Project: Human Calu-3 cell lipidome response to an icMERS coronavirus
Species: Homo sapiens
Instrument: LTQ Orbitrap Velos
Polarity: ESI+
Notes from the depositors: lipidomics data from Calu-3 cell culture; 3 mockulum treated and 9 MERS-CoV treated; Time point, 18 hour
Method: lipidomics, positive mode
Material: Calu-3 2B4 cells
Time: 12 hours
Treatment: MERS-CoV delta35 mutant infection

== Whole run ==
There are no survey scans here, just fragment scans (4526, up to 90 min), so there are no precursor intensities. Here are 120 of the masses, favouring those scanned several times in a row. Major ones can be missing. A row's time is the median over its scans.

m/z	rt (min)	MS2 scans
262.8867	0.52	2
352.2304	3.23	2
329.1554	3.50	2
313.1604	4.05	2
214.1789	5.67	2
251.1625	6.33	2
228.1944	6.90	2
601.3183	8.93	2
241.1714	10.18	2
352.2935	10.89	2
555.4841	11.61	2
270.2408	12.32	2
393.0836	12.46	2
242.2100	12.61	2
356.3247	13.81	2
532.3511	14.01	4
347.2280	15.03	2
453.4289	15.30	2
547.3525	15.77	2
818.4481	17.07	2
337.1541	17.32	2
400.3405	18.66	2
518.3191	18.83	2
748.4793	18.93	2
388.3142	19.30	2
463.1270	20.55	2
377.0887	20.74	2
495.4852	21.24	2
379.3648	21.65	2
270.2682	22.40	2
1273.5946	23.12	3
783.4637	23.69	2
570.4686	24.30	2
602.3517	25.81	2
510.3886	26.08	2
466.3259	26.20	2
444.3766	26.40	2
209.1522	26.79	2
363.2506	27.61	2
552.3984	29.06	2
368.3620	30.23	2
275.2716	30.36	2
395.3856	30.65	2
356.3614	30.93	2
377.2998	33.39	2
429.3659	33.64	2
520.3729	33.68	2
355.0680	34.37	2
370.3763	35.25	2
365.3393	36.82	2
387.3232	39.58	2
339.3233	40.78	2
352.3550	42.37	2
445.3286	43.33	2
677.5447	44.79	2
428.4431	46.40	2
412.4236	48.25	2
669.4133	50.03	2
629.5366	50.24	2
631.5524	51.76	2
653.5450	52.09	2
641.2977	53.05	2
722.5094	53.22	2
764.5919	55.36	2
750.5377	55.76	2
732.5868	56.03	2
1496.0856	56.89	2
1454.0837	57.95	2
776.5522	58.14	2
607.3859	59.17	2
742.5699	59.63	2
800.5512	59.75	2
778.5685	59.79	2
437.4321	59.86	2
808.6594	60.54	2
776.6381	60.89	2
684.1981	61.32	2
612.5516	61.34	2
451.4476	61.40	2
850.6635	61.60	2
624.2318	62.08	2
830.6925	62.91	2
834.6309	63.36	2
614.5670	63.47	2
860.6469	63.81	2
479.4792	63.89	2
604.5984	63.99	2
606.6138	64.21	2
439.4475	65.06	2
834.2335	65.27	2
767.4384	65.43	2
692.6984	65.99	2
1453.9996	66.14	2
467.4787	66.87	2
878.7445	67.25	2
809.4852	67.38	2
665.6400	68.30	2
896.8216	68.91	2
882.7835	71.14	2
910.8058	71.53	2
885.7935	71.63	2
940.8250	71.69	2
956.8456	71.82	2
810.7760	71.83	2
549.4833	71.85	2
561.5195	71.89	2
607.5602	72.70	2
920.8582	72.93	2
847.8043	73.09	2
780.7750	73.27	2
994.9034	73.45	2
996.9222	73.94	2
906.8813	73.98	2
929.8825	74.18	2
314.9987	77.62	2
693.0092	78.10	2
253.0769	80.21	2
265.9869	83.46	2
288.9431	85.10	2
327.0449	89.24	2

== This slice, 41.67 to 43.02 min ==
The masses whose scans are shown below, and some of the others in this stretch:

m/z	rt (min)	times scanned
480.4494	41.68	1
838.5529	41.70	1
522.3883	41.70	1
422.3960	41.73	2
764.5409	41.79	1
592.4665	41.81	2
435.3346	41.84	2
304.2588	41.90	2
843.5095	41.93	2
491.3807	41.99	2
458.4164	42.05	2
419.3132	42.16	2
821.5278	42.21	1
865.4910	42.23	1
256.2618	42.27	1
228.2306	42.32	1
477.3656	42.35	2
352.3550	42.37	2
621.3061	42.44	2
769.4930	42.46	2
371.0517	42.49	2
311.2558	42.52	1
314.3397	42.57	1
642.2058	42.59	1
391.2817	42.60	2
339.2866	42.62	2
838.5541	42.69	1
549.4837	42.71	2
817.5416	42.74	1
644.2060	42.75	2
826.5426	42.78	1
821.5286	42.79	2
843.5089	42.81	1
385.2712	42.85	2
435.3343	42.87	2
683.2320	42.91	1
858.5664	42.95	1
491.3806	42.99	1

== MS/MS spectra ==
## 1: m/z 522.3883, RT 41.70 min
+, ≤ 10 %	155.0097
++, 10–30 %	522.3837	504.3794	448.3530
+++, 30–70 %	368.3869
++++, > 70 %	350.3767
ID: Tentatively the lipid LPE O-22:1 (C27H56NO6P, [M+H]+). Estimated probability 0.91.
Annotated peaks:
155.0097: C3H8O5P+
350.3767: C24H48N+
368.3869: C24H50NO+
448.3530: C24H51NO4P+ (loss of C3H6O2)
504.3794: C27H55NO5P+ (loss of H2O)

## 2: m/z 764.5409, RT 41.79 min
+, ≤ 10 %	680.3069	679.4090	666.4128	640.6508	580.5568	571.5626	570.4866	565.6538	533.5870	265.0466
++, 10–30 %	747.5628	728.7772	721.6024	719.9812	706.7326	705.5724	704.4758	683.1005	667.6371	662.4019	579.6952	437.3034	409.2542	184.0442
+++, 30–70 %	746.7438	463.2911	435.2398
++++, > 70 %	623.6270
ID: Ion formula probably C40H79NO10P+. This scan alone may not settle the call. Much of the strong signal is not assigned to this ion.

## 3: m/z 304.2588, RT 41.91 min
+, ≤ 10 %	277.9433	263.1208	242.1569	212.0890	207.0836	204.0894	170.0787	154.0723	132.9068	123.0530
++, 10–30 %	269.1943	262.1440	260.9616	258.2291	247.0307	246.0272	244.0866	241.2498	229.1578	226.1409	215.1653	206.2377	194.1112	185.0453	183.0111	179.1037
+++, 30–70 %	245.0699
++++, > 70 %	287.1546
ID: Ion formula probably C18H35NNaO+. Another ion of the same compound would help confirm this. Much of the strong signal is not assigned to this ion.

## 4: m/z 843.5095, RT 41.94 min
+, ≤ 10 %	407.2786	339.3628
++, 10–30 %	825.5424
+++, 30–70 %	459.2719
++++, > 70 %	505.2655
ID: Ion formula probably C46H77NaO10P+.
Annotated peaks:
407.2786: C24H39O5+
505.2655: C26H43NaO6P+

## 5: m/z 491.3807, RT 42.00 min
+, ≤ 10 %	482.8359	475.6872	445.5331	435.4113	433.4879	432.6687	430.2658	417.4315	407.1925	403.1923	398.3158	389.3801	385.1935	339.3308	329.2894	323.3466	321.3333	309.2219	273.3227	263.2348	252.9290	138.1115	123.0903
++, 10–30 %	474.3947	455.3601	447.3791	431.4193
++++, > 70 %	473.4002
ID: Ion formula probably C29H51N2O4+. This scan alone may not settle the call.

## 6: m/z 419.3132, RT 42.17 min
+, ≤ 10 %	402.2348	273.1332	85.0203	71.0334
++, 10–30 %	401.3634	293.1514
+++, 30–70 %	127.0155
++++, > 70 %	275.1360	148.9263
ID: Ion formula probably C26H43O4+. This scan alone may not settle the call. Much of the strong signal is not assigned to this ion.

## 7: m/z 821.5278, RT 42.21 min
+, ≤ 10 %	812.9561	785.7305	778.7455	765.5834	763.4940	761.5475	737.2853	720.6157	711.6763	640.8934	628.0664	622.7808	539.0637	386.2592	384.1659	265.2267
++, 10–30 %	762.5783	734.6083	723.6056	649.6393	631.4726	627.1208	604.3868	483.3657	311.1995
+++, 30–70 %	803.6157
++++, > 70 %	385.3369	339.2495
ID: Ion formula probably C46H78O10P+. This scan alone may not settle the call. Much of the strong signal is not assigned to this ion.

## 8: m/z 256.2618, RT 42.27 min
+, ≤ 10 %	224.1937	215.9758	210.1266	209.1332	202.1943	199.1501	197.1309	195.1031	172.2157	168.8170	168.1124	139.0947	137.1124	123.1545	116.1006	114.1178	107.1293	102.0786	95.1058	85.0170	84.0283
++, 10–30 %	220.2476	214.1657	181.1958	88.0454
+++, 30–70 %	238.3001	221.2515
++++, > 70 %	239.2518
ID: Ion formula probably C16H34NO+. Much of the strong signal is not assigned to this ion.

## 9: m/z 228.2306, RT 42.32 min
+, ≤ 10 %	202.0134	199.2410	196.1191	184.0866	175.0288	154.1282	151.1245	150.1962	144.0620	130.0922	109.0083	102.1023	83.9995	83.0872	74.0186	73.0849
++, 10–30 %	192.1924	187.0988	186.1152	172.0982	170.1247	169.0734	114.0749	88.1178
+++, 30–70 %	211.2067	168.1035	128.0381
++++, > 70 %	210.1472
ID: Ion formula probably C14H30NO+. Much of the strong signal is not assigned to this ion.

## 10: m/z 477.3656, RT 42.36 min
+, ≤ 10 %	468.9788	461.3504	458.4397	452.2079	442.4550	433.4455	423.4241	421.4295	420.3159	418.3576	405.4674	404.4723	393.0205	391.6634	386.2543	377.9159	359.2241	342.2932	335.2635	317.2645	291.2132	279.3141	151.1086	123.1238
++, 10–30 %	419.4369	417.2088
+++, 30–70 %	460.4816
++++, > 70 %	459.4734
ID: Ion formula probably C28H49N2O4+. This scan alone may not settle the call.

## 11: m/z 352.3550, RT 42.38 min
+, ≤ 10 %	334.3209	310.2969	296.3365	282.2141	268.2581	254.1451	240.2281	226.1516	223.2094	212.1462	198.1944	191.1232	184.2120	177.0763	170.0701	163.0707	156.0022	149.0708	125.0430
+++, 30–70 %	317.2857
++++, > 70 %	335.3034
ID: The ion is C23H46NO+. This scan alone may not settle the call. Much of the strong signal is not assigned to this ion.

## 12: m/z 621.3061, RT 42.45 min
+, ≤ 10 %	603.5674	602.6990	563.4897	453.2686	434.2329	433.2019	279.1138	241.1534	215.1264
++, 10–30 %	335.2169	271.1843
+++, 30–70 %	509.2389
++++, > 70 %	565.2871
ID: The ion is C33H51O7P2+. This scan alone may not settle the call.

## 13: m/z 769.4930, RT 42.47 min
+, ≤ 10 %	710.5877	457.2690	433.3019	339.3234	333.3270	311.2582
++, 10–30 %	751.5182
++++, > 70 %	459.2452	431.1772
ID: Ion formula probably C40H75NaO10P+. Another ion of the same compound would help confirm this. Estimated probability 0.65.
Annotated peaks:
311.2582: C19H35O3+
339.3234: C22H43O2+
459.2452: C21H41NaO7P+

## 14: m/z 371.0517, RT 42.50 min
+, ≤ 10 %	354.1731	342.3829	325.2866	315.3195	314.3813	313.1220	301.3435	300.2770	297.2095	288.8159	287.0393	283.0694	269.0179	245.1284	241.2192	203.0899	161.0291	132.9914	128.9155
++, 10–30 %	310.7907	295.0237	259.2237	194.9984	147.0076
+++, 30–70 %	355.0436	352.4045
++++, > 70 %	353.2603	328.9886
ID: Likely metal adduct ion. This scan alone may not settle the call. Estimated probability 0.76.

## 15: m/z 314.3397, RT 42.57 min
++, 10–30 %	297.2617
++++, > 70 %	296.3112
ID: Ion formula probably C20H44NO+.

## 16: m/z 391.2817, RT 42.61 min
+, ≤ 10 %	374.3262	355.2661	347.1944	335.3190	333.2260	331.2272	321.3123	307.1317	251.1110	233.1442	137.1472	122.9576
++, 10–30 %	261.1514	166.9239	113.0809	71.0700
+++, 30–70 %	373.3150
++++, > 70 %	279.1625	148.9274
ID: Likely formula C24H38O4 ([M+H]+, ion C24H39O4+). Much of the strong signal is not assigned to this ion.

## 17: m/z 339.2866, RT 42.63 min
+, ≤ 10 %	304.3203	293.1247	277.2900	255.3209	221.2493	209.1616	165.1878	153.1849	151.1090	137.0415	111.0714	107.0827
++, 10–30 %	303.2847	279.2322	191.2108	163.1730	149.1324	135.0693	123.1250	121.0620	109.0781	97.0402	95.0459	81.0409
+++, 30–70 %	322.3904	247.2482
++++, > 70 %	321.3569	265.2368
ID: The ion is C21H39O3+. This scan alone may not settle the call. Much of the strong signal is not assigned to this ion.

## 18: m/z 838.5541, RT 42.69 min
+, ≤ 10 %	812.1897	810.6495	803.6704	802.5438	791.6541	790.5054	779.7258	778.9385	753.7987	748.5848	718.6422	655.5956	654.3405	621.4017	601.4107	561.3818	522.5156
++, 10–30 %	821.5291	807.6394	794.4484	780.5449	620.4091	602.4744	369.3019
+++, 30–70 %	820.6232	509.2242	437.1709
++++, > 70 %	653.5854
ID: Tentatively the lipid PS 40:5 (C46H80NO10P, [M+H]+). This scan alone may not settle the call. Estimated probability 0.69.
Annotated peaks:
369.3019: C25H39NO+•
437.1709: C22H30O7P+
602.4744: C37H64NO5+
653.5854: C44H77O3+
654.3405: C33H53NO10P+
821.5291: C46H78O10P+ (loss of NH3)

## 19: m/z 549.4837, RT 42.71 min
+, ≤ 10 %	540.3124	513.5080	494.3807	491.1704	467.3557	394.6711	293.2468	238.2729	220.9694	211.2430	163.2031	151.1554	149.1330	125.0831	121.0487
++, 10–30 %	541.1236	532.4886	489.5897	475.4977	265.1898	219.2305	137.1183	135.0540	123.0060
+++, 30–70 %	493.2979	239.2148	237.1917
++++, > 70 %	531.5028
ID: The ion is C35H65O4+. This scan alone may not settle the call.

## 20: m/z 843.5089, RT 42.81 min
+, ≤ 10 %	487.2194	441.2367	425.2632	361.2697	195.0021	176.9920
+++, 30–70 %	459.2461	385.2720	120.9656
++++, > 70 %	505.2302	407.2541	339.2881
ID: Ion formula probably C46H77NaO10P+.
Annotated peaks:
195.0021: C3H9NaO6P+
339.2881: C21H39O3+
361.2697: C21H38NaO3+
385.2720: C25H37O3+
459.2461: C21H41NaO7P+
487.2194: C25H37NaO6P+
505.2302: C25H39NaO7P+

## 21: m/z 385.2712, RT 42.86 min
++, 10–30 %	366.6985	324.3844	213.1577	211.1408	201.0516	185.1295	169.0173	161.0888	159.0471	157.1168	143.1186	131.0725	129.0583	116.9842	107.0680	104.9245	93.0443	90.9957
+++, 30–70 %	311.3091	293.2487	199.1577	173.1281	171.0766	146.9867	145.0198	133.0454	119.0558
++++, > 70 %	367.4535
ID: The ion is C25H37O3+. This scan alone may not settle the call. Much of the strong signal is not assigned to this ion.

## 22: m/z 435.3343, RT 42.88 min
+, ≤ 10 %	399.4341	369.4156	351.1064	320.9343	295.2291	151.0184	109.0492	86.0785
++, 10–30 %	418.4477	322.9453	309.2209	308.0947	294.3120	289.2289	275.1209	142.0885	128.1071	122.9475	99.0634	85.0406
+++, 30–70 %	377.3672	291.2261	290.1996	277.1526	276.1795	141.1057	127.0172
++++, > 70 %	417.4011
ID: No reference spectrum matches. No formula scored well. Low-mass fragments fit 128.1071 C7H14NO+, 109.0492 C3H9O4+.

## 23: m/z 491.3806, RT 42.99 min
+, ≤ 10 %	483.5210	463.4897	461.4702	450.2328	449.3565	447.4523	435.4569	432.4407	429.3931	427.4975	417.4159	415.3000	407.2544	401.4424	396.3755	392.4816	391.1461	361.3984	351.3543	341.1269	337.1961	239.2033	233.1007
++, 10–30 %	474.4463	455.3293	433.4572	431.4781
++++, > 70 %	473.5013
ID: Ion formula probably C29H51N2O4+. This scan alone may not settle the call. Much of the strong signal is not assigned to this ion.

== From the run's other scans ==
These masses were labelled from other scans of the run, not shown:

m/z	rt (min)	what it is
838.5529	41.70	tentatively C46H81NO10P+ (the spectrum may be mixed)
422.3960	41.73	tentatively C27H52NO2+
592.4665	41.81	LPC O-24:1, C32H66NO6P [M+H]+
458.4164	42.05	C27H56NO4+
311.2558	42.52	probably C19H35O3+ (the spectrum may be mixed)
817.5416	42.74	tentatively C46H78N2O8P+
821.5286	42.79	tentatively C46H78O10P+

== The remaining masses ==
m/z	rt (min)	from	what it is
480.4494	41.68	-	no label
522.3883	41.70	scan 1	tentatively LPE O-22:1, C27H56NO6P [M+H]+
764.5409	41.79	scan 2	tentatively C40H79NO10P+ (the spectrum may be mixed)
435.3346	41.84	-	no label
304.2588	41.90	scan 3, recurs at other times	tentatively C18H35NNaO+ (the spectrum may be mixed) (perhaps background, or a peak's tail)
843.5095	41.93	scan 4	tentatively C46H77NaO10P+
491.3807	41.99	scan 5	tentatively C29H51N2O4+
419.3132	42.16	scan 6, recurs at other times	tentatively C26H43O4+ (the spectrum may be mixed) (perhaps background, or a peak's tail)
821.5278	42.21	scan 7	tentatively C46H78O10P+ (the spectrum may be mixed)
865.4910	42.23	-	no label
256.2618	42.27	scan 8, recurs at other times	tentatively C16H34NO+ (the spectrum may be mixed) (perhaps background, or a peak's tail)
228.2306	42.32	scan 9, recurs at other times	tentatively C14H30NO+ (the spectrum may be mixed) (perhaps background, or a peak's tail)
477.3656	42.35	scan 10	tentatively C28H49N2O4+
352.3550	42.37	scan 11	probably C23H46NO+ (the spectrum may be mixed)
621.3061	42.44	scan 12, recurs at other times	probably C33H51O7P2+ (perhaps background, or a peak's tail)
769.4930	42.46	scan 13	tentatively C40H75NaO10P+
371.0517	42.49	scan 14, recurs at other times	probably a metal adduct ion (perhaps background, or a peak's tail)
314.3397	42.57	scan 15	tentatively C20H44NO+
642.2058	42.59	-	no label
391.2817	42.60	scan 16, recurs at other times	probably C24H38O4 [M+H]+ (the spectrum may be mixed) (perhaps background, or a peak's tail)
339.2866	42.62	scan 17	probably C21H39O3+ (the spectrum may be mixed)
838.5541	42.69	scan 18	tentatively PS 40:5, C46H80NO10P [M+H]+
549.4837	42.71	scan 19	probably C35H65O4+
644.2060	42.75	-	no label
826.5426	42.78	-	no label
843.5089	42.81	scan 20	tentatively C46H77NaO10P+
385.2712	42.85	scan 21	probably C25H37O3+ (the spectrum may be mixed)
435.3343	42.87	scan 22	no label
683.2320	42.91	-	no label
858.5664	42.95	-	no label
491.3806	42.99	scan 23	tentatively C29H51N2O4+ (the spectrum may be mixed)